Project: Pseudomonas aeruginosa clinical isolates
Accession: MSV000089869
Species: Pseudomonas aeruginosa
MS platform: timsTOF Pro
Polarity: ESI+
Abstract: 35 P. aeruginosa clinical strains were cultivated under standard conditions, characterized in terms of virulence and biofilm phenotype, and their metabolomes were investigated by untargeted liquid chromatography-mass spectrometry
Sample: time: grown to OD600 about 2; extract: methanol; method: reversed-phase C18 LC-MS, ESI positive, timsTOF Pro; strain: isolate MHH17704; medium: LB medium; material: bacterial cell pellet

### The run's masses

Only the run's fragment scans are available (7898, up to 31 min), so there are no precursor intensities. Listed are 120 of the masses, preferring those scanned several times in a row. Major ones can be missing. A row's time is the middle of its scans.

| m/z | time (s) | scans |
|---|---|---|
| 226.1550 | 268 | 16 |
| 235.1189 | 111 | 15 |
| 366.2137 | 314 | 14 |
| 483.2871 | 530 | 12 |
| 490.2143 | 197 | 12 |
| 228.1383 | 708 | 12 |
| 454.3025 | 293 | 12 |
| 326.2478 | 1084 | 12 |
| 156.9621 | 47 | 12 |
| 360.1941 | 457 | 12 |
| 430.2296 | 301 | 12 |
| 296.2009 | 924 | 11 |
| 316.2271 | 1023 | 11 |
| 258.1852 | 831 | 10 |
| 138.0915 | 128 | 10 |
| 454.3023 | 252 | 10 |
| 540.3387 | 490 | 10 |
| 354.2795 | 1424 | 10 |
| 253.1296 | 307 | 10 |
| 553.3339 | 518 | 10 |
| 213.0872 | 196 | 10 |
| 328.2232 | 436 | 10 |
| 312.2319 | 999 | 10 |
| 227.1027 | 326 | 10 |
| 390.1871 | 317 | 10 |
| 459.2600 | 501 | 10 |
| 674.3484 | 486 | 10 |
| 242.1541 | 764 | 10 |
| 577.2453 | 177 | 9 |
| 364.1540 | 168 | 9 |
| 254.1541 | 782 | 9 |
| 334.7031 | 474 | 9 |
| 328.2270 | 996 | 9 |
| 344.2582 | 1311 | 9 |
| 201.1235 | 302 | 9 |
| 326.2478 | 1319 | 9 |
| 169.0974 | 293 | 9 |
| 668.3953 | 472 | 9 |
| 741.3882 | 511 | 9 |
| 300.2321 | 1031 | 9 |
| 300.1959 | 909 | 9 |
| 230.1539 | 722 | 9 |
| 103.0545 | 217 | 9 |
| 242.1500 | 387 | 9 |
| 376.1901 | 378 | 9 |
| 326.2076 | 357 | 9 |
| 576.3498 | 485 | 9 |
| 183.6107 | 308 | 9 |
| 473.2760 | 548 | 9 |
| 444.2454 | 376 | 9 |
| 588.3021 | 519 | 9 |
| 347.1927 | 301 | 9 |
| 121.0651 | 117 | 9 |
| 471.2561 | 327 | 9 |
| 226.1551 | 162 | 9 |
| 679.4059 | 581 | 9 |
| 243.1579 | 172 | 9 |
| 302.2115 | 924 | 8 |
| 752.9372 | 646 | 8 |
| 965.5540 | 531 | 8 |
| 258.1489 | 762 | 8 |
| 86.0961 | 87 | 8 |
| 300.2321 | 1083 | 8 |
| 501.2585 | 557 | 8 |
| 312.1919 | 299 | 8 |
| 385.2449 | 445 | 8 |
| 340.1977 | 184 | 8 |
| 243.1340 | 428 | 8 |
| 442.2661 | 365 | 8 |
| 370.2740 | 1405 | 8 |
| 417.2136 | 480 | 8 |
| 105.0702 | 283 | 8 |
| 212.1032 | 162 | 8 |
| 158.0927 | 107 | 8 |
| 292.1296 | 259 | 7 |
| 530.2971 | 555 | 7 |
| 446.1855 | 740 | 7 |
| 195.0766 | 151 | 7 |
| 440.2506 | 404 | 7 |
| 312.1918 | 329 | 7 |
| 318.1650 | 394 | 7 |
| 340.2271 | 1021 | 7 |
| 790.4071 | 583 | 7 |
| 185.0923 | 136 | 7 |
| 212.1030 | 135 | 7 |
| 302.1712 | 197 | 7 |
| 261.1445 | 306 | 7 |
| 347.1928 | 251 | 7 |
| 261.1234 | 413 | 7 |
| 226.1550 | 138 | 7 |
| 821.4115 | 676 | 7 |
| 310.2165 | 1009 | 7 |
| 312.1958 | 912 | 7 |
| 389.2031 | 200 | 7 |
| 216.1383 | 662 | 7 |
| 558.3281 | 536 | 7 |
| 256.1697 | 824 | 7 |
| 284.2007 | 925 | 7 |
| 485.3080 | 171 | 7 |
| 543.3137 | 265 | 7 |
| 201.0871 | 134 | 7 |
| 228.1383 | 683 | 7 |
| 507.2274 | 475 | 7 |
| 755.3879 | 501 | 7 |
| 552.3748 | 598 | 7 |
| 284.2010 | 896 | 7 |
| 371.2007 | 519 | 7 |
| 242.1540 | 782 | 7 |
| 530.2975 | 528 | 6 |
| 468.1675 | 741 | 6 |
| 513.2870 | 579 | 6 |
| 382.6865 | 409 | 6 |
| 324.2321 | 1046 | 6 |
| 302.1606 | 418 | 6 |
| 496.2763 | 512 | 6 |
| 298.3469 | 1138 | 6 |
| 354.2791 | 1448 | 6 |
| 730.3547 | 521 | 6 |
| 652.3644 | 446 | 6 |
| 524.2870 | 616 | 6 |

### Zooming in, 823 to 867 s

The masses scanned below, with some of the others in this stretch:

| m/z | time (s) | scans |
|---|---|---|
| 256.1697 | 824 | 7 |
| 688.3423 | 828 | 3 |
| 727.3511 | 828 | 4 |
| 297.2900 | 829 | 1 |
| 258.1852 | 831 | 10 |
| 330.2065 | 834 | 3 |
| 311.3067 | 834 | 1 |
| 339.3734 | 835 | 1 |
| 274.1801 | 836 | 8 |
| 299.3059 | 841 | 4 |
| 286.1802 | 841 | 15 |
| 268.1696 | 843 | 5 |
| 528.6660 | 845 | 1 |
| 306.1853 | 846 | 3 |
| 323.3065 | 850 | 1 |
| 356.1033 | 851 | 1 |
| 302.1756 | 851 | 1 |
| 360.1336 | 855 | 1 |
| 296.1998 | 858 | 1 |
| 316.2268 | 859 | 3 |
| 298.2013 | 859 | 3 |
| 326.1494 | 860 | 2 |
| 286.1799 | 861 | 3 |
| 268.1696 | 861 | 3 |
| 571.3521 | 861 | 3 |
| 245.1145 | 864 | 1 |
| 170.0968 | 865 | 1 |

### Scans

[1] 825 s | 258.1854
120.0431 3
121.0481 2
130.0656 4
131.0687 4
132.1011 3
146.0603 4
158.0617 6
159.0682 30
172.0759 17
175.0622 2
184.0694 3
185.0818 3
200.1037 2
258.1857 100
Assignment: Tentatively 2-n-octyl-4-hydroxyquinoline, CCCCCCCCc1cc(=O)c2ccccc2[nH]1 (C17H23NO, [M+H]+). Confidence 0.58. Class: Quinolines and derivatives. A better scan would help confirm this.
Ranked candidates for C17H23NO [M+H]+: 2-n-octyl-4-hydroxyquinoline, CCCCCCCCc1cc(=O)c2ccccc2[nH]1: 0.58; 2-(6-methylheptyl)-1H-quinolin-4-one, CC(C)CCCCCc1cc(=O)c2ccccc2[nH]1: 0.05; 2-(4-methylheptyl)-1H-quinolin-4-one, CCCC(C)CCCc1cc(=O)c2ccccc2[nH]1: 0.04; none of these: 0.33
Peak assignments: 130.0656 C9H8N+ loss of C8H16O; 146.0603 C9H8NO+ loss of C8H16; 159.0682 C10H9NO+•; 172.0759 C11H10NO+ loss of C6H14; 258.1857 C17H24NO+ (precursor)

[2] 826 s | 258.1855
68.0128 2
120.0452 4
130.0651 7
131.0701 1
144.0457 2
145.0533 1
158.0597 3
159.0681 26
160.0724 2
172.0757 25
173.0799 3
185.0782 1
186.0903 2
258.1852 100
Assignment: Tentatively 2-n-octyl-4-hydroxyquinoline, CCCCCCCCc1cc(=O)c2ccccc2[nH]1 (C17H23NO, [M+H]+). Confidence 0.60.
Ranked candidates for C17H23NO [M+H]+: 2-n-octyl-4-hydroxyquinoline, CCCCCCCCc1cc(=O)c2ccccc2[nH]1: 0.60; 2-(6-methylheptyl)-1H-quinolin-4-one, CC(C)CCCCCc1cc(=O)c2ccccc2[nH]1: 0.05; 2-(4-methylheptyl)-1H-quinolin-4-one, CCCC(C)CCCc1cc(=O)c2ccccc2[nH]1: 0.04; none of these: 0.31
Peak assignments: 68.0128 C3H2NO+ loss of C14H22; 120.0452 C7H6NO+ loss of C10H18; 130.0651 C9H8N+ loss of C8H16O; 158.0597 C10H8NO+ loss of C7H16; 159.0681 C10H9NO+•; 172.0757 C11H10NO+ loss of C6H14; 258.1852 C17H24NO+ (precursor)

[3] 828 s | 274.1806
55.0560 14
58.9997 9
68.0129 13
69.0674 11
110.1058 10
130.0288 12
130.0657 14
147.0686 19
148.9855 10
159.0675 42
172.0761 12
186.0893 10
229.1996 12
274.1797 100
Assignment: Ion C17H24NO2+, likely [M+H]+ of C17H23NO2; structure open. Confidence 0.79.
Ranked candidates for C17H23NO2 [M+H]+: 2-(8-hydroxyoctyl)-1H-quinolin-4-one, O=c1cc(CCCCCCCCO)[nH]c2ccccc12: 0.19; 2-heptyl-1-methoxy-4(1H)-quinolinone, CCCCCCCc1cc(=O)c2ccccc2n1OC: 0.05; CC(O)CCCCCCc1cc(=O)c2ccccc2[nH]1 (in silico): 0.04; none of these: 0.72
Peak assignments: 68.0129 C3H2NO+; 130.0657 C9H8N+ loss of C8H16O2; 147.0686 C9H9NO+•; 159.0675 C10H9NO+•; 172.0761 C11H10NO+ loss of C6H14O; 274.1797 C17H24NO2+ (precursor)

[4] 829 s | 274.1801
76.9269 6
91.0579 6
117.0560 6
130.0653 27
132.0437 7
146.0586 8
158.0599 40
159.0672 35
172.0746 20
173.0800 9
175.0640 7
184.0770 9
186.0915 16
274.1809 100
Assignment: Ion C17H24NO2+, likely [M+H]+ of C17H23NO2; structure open. A better scan would help confirm this. Confidence 0.75.
Peak assignments: 130.0653 C9H8N+ loss of C8H16O2; 132.0437 C8H6NO+ loss of C9H18O; 158.0599 C10H8NO+ loss of C7H16O; 159.0672 C10H9NO+•; 186.0915 C12H12NO+ loss of C5H12O; 274.1809 C17H24NO2+ (precursor)

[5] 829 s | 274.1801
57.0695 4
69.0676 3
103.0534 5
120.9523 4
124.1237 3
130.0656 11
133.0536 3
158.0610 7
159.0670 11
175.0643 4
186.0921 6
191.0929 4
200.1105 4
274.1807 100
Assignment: Best ion formula, uncertain: C17H24NO2+.

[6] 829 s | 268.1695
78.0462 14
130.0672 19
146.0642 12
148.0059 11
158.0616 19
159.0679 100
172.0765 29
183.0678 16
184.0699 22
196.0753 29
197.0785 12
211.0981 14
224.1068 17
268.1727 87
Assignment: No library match. Ranked ion formulas (unconfirmed): C18H22NO+ 0.88. Top candidate: [M+H]+ of C18H21NO. Assuming C18H22NO+: fragment formulas: 224.1068 C15H14NO+, 196.0753 C13H10NO+, 172.0765 C11H10NO+.

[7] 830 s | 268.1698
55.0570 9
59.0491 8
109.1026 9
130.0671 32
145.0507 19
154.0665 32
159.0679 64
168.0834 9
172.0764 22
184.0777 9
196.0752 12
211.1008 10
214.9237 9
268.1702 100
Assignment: Best ion formula, uncertain: C18H22NO+.

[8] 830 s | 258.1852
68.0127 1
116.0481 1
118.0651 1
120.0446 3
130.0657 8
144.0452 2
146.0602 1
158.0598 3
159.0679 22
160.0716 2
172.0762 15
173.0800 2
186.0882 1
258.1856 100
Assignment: Tentatively 2-n-octyl-4-hydroxyquinoline, CCCCCCCCc1cc(=O)c2ccccc2[nH]1 (C17H23NO, [M+H]+). Confidence 0.69.
Ranked candidates for C17H23NO [M+H]+: 2-n-octyl-4-hydroxyquinoline, CCCCCCCCc1cc(=O)c2ccccc2[nH]1: 0.69; 2-(6-methylheptyl)-1H-quinolin-4-one, CC(C)CCCCCc1cc(=O)c2ccccc2[nH]1: 0.03; none of these: 0.28
Peak assignments: 68.0127 C3H2NO+ loss of C14H22; 120.0446 C7H6NO+ loss of C10H18; 130.0657 C9H8N+ loss of C8H16O; 144.0452 C9H6NO+ loss of C8H18; 146.0602 C9H8NO+ loss of C8H16; 158.0598 C10H8NO+ loss of C7H16; 159.0679 C10H9NO+•; 172.0762 C11H10NO+ loss of C6H14; 258.1856 C17H24NO+ (precursor)

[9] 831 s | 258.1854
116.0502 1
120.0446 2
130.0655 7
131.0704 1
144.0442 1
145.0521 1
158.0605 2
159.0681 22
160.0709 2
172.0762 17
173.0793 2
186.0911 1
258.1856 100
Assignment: Tentatively 2-n-octyl-4-hydroxyquinoline, CCCCCCCCc1cc(=O)c2ccccc2[nH]1 (C17H23NO, [M+H]+). Confidence 0.69.
Ranked candidates for C17H23NO [M+H]+: 2-n-octyl-4-hydroxyquinoline, CCCCCCCCc1cc(=O)c2ccccc2[nH]1: 0.69; 2-(6-methylheptyl)-1H-quinolin-4-one, CC(C)CCCCCc1cc(=O)c2ccccc2[nH]1: 0.03; none of these: 0.28
Peak assignments: 120.0446 C7H6NO+ loss of C10H18; 130.0655 C9H8N+ loss of C8H16O; 144.0442 C9H6NO+ loss of C8H18; 158.0605 C10H8NO+ loss of C7H16; 159.0681 C10H9NO+•; 172.0762 C11H10NO+ loss of C6H14; 186.0911 C12H12NO+ loss of C5H12; 258.1856 C17H24NO+ (precursor)

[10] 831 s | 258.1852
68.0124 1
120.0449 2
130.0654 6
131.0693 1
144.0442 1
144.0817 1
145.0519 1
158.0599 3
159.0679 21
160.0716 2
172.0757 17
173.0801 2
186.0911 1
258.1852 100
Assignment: Tentatively 2-n-octyl-4-hydroxyquinoline, CCCCCCCCc1cc(=O)c2ccccc2[nH]1 (C17H23NO, [M+H]+). Confidence 0.69.
Ranked candidates for C17H23NO [M+H]+: 2-n-octyl-4-hydroxyquinoline, CCCCCCCCc1cc(=O)c2ccccc2[nH]1: 0.69; 2-(6-methylheptyl)-1H-quinolin-4-one, CC(C)CCCCCc1cc(=O)c2ccccc2[nH]1: 0.03; none of these: 0.28
Peak assignments: 120.0449 C7H6NO+ loss of C10H18; 130.0654 C9H8N+ loss of C8H16O; 144.0442 C9H6NO+ loss of C8H18; 158.0599 C10H8NO+ loss of C7H16; 159.0679 C10H9NO+•; 172.0757 C11H10NO+ loss of C6H14; 258.1852 C17H24NO+ (precursor)

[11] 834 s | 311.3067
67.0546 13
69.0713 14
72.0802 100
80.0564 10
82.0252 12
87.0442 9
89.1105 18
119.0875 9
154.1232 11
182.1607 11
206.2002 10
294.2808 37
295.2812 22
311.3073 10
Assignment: Tentatively the lipid FA 15:1 amide of putrescine (C19H38N2O, [M+H]+).

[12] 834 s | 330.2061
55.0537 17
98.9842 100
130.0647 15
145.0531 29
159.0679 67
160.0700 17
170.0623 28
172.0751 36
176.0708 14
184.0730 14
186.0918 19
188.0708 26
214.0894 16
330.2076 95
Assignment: Best ion formula, uncertain: C20H28NO3+. Confidence 0.89.
Peak assignments: 55.0537 C4H7+; 130.0647 C9H8N+; 145.0531 C9H7NO+•; 159.0679 C10H9NO+•; 172.0751 C11H10NO+ loss of C9H18O2; 176.0708 C10H10NO2+ loss of C10H18O; 186.0918 C12H12NO+ loss of C8H16O2; 188.0708 C11H10NO2+ loss of C9H18O; 330.2076 C20H28NO3+ (precursor)

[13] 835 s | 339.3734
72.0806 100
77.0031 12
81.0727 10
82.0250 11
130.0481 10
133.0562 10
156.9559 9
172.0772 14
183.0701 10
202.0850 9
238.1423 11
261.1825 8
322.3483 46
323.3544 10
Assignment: Composition C22H47N2+; not identified further. Confidence 0.91.
Ranked candidates for C22H46N2 [M+H]+: N'-[(Z)-octadec-9-enyl]butane-1,4-diamine, CCCCCCCCC=CCCCCCCCCNCCCCN: 0.28; none of these: 0.72
Peak assignments: 72.0806 C4H10N+; 322.3483 C22H44N+ loss of NH3

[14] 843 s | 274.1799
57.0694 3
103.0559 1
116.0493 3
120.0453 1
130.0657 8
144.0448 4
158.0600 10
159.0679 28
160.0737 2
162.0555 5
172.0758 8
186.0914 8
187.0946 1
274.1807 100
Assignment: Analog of 2-Nonylquinolin-4(1h)-One (CCCCCCCCCc1cc(=O)c2ccccc2[nH]1); mass difference +1.9793, +O -CH2. So [M+H]+ of C17H23NO2. Treat the relationship as a lead only.
Peak assignments: 116.0493 C8H6N+ loss of C9H18O2; 120.0453 C7H6NO+ loss of C10H18O; 130.0657 C9H8N+ loss of C8H16O2; 144.0448 C9H6NO+ loss of C8H18O; 158.0600 C10H8NO+ loss of C7H16O; 159.0679 C10H9NO+•; 162.0555 C9H8NO2+ loss of C8H16; 172.0758 C11H10NO+ loss of C6H14O; 186.0914 C12H12NO+ loss of C5H12O; 274.1807 C17H24NO2+ (precursor)

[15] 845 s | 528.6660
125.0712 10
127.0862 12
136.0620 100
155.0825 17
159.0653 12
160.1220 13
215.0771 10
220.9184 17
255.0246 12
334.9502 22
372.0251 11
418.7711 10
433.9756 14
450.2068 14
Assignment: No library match. Formula: undetermined. By mass alone: 159.0653 C7H11O4+, 136.0620 C5H6N5+, 125.0712 C6H9N2O+.

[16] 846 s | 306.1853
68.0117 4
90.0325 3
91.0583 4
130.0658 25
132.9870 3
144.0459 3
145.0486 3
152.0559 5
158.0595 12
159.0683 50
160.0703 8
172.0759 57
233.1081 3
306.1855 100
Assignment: Ion C21H24NO+, likely [M+H]+ of C21H23NO; structure open. Confidence 0.93. Class: Quinolines and derivatives.
Peak assignments: 130.0658 C9H8N+ loss of C12H16O; 158.0595 C10H8NO+ loss of C11H16; 159.0683 C10H9NO+•; 172.0759 C11H10NO+ loss of C10H14; 306.1855 C21H24NO+ (precursor)

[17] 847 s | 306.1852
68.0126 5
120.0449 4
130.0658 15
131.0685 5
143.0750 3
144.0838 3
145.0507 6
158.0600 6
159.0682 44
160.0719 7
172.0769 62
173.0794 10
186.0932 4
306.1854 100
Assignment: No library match. Formula: undetermined. By mass alone: 130.0658 C9H8N+, 68.0126 C3H2NO+.

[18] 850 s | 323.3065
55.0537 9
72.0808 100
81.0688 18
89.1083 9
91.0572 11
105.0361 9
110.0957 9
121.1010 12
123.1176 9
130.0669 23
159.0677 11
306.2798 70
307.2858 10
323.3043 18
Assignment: Tentatively the lipid FA 16:2 amide of putrescine (C20H38N2O, [M+H]+). A better scan would help confirm this. Confidence 0.50.
Peak assignments: 55.0537 C4H7+; 72.0808 C4H10N+; 89.1083 C4H13N2+; 110.0957 C7H12N+; 121.1010 C9H13+; 123.1176 C9H15+; 306.2798 C20H36NO+ loss of NH3; 323.3043 C20H39N2O+ (precursor)

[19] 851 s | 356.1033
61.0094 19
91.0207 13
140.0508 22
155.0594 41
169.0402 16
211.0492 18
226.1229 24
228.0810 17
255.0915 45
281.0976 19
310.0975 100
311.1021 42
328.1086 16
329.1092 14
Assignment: Best ion formula, uncertain: C21H14N3O3+.

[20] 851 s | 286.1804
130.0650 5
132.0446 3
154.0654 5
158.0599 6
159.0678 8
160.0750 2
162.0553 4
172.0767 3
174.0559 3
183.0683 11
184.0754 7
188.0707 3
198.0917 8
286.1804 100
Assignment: [M+H]+ of C18H23NO2; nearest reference c12ccccc1c(O)c(C)c(CC=CCCCCC)[n+]2[O-], or a close isomer.
Peak assignments: 130.0650 C9H8N+ loss of C9H16O2; 132.0446 C8H6NO+ loss of C10H18O; 158.0599 C10H8NO+ loss of C8H16O; 159.0678 C10H9NO+•; 160.0750 C10H10NO+ loss of C8H14O; 162.0553 C9H8NO2+ loss of C9H16; 172.0767 C11H10NO+ loss of C7H14O; 174.0559 C10H8NO2+ loss of C8H16; 183.0683 C12H9NO+•; 184.0754 C12H10NO+ loss of C6H14O; 188.0707 C11H10NO2+ loss of C7H14; 198.0917 C13H12NO+ loss of C5H12O; 286.1804 C18H24NO2+ (precursor)

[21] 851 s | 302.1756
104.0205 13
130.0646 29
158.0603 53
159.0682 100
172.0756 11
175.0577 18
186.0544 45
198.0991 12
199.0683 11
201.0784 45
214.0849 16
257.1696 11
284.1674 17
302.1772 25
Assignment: Best ion formula, uncertain: C18H24NO3+. Confidence 0.83.
Peak assignments: 130.0646 C9H8N+ loss of C9H16O3; 158.0603 C10H8NO+ loss of C8H16O2; 159.0682 C10H9NO+•; 172.0756 C11H10NO+ loss of C7H14O2; 186.0544 C11H8NO2+ loss of C7H16O; 201.0784 C12H11NO2+•; 302.1772 C18H24NO3+ (precursor)

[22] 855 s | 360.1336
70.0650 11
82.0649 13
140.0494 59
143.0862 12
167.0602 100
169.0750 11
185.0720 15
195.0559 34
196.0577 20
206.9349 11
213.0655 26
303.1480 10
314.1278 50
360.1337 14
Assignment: Tentatively O=C(NC(Cc1ccccc1)C(=O)O)c1nccc2c1[nH]c1ccccc12 (C21H17N3O3, [M+H]+). Confidence 0.61. Class: Carboxylic acids and derivatives.
Ranked candidates for C21H17N3O3 [M+H]+: O=C(NC(Cc1ccccc1)C(=O)O)c1nccc2c1[nH]c1ccccc12: 0.61; O=C(NC(Cc1ccccc1)C(=O)O)c1cc2c(cn1)[nH]c1ccccc12: 0.06; none of these: 0.33
Peak assignments: 70.0650 C4H8N+; 82.0649 C5H8N+; 140.0494 C10H6N+; 143.0862 C11H11+; 167.0602 C11H7N2+ loss of C10H11NO3; 185.0720 C11H9N2O+ loss of C10H9NO2; 195.0559 C12H7N2O+ loss of C9H11NO2; 213.0655 C12H9N2O2+ loss of C9H9NO; 360.1337 C21H18N3O3+ (precursor)

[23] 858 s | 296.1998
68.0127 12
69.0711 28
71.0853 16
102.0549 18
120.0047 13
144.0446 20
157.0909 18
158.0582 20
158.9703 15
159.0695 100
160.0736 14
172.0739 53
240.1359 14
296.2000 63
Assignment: Best ion formula, uncertain: C20H26NO+. A better scan would help confirm this. Some main peaks are unassigned, so the spectrum may be mixed.

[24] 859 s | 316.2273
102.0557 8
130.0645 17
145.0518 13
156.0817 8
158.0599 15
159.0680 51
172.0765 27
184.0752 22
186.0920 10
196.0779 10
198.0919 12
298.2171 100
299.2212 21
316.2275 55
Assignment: Ion C20H30NO2+, likely [M+H]+ of C20H29NO2; structure open. Confidence 0.95.
Ranked candidates for C20H29NO2 [M+H]+: CCCCCCCCC(O)CCc1cc(=O)c2ccccc2[nH]1 (in silico): 0.04; 1-oxido-2-undecyl-1H-quinolin-1-ium-4-one, CCCCCCCCCCCC1=CC(=O)c2ccccc2[NH+]1[O-]: 0.03; CCCCCCCCCC(O)Cc1cc(=O)c2ccccc2[nH]1 (in silico): 0.03; none of these: 0.90
Peak assignments: 102.0557 C4H8NO2+; 130.0645 C9H8N+ loss of C11H22O2; 145.0518 C9H7NO+•; 156.0817 C11H10N+ loss of C9H20O2; 158.0599 C10H8NO+ loss of C10H22O; 159.0680 C10H9NO+•; 172.0765 C11H10NO+ loss of C9H20O; 186.0920 C12H12NO+ loss of C8H18O; 298.2171 C20H28NO+ loss of H2O; 316.2275 C20H30NO2+ (precursor)

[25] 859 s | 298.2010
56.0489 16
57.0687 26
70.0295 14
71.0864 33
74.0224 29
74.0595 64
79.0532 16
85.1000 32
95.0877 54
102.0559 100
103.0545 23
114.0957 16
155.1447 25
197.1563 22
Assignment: Tentatively 3-oxo-C12 homoserine lactone, CCCCCCCCCC(=O)CC(=O)NC1CCOC1=O (C16H27NO4, [M+H]+). A better scan would help confirm this. Confidence 0.54.
Ranked candidates for C16H27NO4 [M+H]+: 3-oxo-C12 homoserine lactone, CCCCCCCCCC(=O)CC(=O)NC1CCOC1=O: 0.54; 4-oxo-N-[(3S)-2-oxooxolan-3-yl]dodecanamide, CCCCCCCCC(=O)CCC(=O)NC1CCOC1=O: 0.04; none of these: 0.42
Peak assignments: 56.0489 C3H6N+; 70.0295 C3H4NO+; 71.0864 C5H11+; 74.0595 C3H8NO+; 102.0559 C4H8NO2+ loss of C12H20O2; 103.0545 C8H7+

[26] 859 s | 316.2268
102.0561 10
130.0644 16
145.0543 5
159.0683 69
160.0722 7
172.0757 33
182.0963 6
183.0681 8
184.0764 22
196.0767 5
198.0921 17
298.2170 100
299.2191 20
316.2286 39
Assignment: Ion C20H30NO2+, likely [M+H]+ of C20H29NO2; structure open. Confidence 0.97.
Ranked candidates for C20H29NO2 [M+H]+: CCCCCCCCC(O)CCc1cc(=O)c2ccccc2[nH]1 (in silico): 0.04; 1-oxido-2-undecyl-1H-quinolin-1-ium-4-one, CCCCCCCCCCCC1=CC(=O)c2ccccc2[NH+]1[O-]: 0.03; CCCCCCCCCC(O)Cc1cc(=O)c2ccccc2[nH]1 (in silico): 0.03; none of these: 0.90
Peak assignments: 130.0644 C9H8N+ loss of C11H22O2; 159.0683 C10H9NO+•; 172.0757 C11H10NO+ loss of C9H20O; 298.2170 C20H28NO+ loss of H2O; 316.2286 C20H30NO2+ (precursor)

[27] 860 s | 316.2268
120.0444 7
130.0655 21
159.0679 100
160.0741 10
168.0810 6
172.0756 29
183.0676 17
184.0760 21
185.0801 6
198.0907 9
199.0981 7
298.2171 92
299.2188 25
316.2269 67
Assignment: Ion C20H30NO2+, likely [M+H]+ of C20H29NO2; structure open. Confidence 0.96.
Ranked candidates for C20H29NO2 [M+H]+: CCCCCCCCC(O)CCc1cc(=O)c2ccccc2[nH]1 (in silico): 0.04; 1-oxido-2-undecyl-1H-quinolin-1-ium-4-one, CCCCCCCCCCCC1=CC(=O)c2ccccc2[NH+]1[O-]: 0.03; CCCCCCCCCC(O)Cc1cc(=O)c2ccccc2[nH]1 (in silico): 0.03; none of these: 0.90
Peak assignments: 120.0444 C7H6NO+ loss of C13H24O; 130.0655 C9H8N+ loss of C11H22O2; 159.0679 C10H9NO+•; 168.0810 C12H10N+; 172.0756 C11H10NO+ loss of C9H20O; 298.2171 C20H28NO+ loss of H2O; 316.2269 C20H30NO2+ (precursor)

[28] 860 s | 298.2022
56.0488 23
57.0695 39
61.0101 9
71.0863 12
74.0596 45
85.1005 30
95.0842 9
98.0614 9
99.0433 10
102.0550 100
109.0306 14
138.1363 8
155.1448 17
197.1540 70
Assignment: [M+H]+ of C16H27NO4: 3-oxo-C12 homoserine lactone, CCCCCCCCCC(=O)CC(=O)NC1CCOC1=O. Confidence 0.91.
Ranked candidates for C16H27NO4 [M+H]+: 3-oxo-C12 homoserine lactone, CCCCCCCCCC(=O)CC(=O)NC1CCOC1=O: 0.91; none of these: 0.09
Peak assignments: 56.0488 C3H6N+; 57.0695 C4H9+ from *CCCC; 71.0863 C5H11+ from *CCCCC; 74.0596 C3H8NO+; 85.1005 C6H13+ from *CCCCCC; 99.0433 C5H7O2+ loss of C11H21NO2; 102.0550 C4H8NO2+ from *NC1CCOC1=O; 197.1540 C12H21O2+ from *C(=O)CC(=O)CCCCCCCCC

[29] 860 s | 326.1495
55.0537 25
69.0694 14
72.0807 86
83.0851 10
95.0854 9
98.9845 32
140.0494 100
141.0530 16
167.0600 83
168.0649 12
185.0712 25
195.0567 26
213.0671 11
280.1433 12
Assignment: Ion C18H20N3O3+, likely [M+H]+ of C18H19N3O3; structure open. Confidence 0.92.
Peak assignments: 55.0537 C4H7+; 69.0694 C5H9+; 72.0807 C4H10N+; 83.0851 C6H11+; 95.0854 C7H11+; 140.0494 C10H6N+ loss of C8H14N2O3; 167.0600 C11H7N2+ loss of C7H13NO3; 185.0712 C11H9N2O+ loss of C7H11NO2; 213.0671 C12H9N2O2+ loss of C6H11NO

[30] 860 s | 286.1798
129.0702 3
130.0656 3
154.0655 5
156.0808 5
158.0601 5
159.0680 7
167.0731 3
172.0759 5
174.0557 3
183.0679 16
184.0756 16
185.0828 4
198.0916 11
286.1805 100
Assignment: C18H23NO2, [M+H]+: CCCCCC=CCc1c(C)c(O)c2ccccc2[n+]1[O-] or an isomer (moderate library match).
Peak assignments: 130.0656 C9H8N+ loss of C9H16O2; 156.0808 C11H10N+ loss of C7H14O2; 158.0601 C10H8NO+ loss of C8H16O; 159.0680 C10H9NO+•; 172.0759 C11H10NO+ loss of C7H14O; 174.0557 C10H8NO2+ loss of C8H16; 183.0679 C12H9NO+•; 184.0756 C12H10NO+ loss of C6H14O; 185.0828 C12H11NO+•; 198.0916 C13H12NO+ loss of C5H12O; 286.1805 C18H24NO2+ (precursor)

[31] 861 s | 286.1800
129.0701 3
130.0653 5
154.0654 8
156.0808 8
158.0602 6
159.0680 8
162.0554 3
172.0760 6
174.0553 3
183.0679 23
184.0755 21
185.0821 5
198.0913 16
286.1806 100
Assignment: [M+H]+ of C18H23NO2; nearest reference CCCCCC=CCc1c(C)c(O)c2ccccc2[n+]1[O-], or a close isomer.
Peak assignments: 130.0653 C9H8N+ loss of C9H16O2; 156.0808 C11H10N+ loss of C7H14O2; 158.0602 C10H8NO+ loss of C8H16O; 159.0680 C10H9NO+•; 162.0554 C9H8NO2+ loss of C9H16; 172.0760 C11H10NO+ loss of C7H14O; 174.0553 C10H8NO2+ loss of C8H16; 183.0679 C12H9NO+•; 184.0755 C12H10NO+ loss of C6H14O; 198.0913 C13H12NO+ loss of C5H12O; 286.1806 C18H24NO2+ (precursor)

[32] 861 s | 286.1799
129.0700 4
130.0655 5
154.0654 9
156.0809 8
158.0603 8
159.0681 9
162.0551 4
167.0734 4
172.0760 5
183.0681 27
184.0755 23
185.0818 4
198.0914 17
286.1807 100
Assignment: Level 3: C18H23NO2 | [M+H]+ | CCCCCC=CCc1c(C)c(O)c2ccccc2[n+]1[O-] or isomer.
Peak assignments: 130.0655 C9H8N+ loss of C9H16O2; 156.0809 C11H10N+ loss of C7H14O2; 158.0603 C10H8NO+ loss of C8H16O; 159.0681 C10H9NO+•; 162.0551 C9H8NO2+ loss of C9H16; 172.0760 C11H10NO+ loss of C7H14O; 183.0681 C12H9NO+•; 184.0755 C12H10NO+ loss of C6H14O; 198.0914 C13H12NO+ loss of C5H12O; 286.1807 C18H24NO2+ (precursor)

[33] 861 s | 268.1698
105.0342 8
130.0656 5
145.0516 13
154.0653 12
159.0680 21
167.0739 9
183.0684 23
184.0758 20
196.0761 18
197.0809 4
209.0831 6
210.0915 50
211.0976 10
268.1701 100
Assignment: Formula C18H21NO ([M+H]+), rings plus double bonds: 9. No structure assigned.
Peak assignments: 105.0342 C7H5O+ loss of C11H17N; 130.0656 C9H8N+ loss of C9H14O; 145.0516 C9H7NO+•; 154.0653 C11H8N+ loss of C7H14O; 159.0680 C10H9NO+•; 167.0739 C12H9N+•; 183.0684 C12H9NO+•; 184.0758 C12H10NO+ loss of C6H12; 196.0761 C13H10NO+ loss of C5H12; 210.0915 C14H12NO+ loss of C4H10; 268.1701 C18H22NO+ (precursor)

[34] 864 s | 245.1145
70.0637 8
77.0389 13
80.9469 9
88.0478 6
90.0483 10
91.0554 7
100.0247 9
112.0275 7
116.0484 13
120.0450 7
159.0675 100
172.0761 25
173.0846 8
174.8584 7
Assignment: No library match. Formula: undetermined. By mass alone: 77.0389 C6H5+.

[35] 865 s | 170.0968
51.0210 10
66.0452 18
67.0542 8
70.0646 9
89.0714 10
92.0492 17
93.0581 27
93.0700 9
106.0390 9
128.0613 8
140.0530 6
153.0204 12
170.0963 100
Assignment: Composition C12H12N+; not identified further. Confidence 0.95.
Peak assignments: 67.0542 C5H7+ loss of C7H5N; 70.0646 C4H8N+ loss of C8H4; 92.0492 C6H6N+ loss of C6H6; 93.0581 C6H7N+•; 93.0700 C7H9+ loss of C5H3N; 128.0613 C10H8+•; 170.0963 C12H12N+ (precursor)

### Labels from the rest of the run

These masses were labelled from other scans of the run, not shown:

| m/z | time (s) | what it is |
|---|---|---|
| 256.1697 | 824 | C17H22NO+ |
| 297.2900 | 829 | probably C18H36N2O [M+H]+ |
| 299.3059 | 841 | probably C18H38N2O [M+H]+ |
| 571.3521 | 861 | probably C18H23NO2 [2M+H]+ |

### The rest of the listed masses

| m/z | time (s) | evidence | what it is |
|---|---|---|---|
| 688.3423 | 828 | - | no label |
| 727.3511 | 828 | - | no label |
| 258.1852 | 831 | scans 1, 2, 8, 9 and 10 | tentatively 2-n-octyl-4-hydroxyquinoline, C17H23NO [M+H]+ |
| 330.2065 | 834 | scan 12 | tentatively C20H28NO3+ |
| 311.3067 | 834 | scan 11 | tentatively FA 15:1 amide of putrescine, C19H38N2O [M+H]+ |
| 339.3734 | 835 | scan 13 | C22H47N2+ |
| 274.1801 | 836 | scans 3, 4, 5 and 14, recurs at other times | probably C17H23NO2 [M+H]+ (perhaps background, or a peak's tail) |
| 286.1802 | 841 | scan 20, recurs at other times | tentatively CCCCCC=CCc1c(C)c(O)c2ccccc2[n+]1[O-] or an isomer, C18H23NO2 [M+H]+ (perhaps background, or a peak's tail) |
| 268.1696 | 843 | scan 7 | tentatively C18H22NO+ |
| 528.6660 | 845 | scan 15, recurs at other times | no label (perhaps background, or a peak's tail) |
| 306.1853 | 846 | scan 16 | probably C21H23NO [M+H]+ |
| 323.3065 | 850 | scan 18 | tentatively FA 16:2 amide of putrescine, C20H38N2O [M+H]+ |
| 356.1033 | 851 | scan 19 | tentatively C21H14N3O3+ |
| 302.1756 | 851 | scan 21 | tentatively C18H24NO3+ |
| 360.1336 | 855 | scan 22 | tentatively O=C(NC(Cc1ccccc1)C(=O)O)c1nccc2c1[nH]c1ccccc12, C21H17N3O3 [M+H]+ |
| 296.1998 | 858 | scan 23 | tentatively C20H26NO+ (the spectrum may be mixed) |
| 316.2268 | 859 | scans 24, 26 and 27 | probably C20H29NO2 [M+H]+ |
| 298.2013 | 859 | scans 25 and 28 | 3-oxo-C12 homoserine lactone, C16H27NO4 [M+H]+ |
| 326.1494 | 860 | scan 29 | probably C18H19N3O3 [M+H]+ |
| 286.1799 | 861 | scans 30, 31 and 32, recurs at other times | tentatively CCCCCC=CCc1c(C)c(O)c2ccccc2[n+]1[O-] or an isomer, C18H23NO2 [M+H]+ (perhaps background, or a peak's tail) |
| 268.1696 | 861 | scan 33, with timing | probably [M+H-H2O]+ of the molecule that gives 571.3521 (C18H23NO2) |
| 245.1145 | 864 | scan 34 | no label |
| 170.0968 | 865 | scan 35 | C12H12N+ |

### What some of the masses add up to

- At 861 s, 2 masses probably come from one molecule, C18H23NO2: 571.3521 [2M+H]+ and 268.1696 [M+H-H2O]+.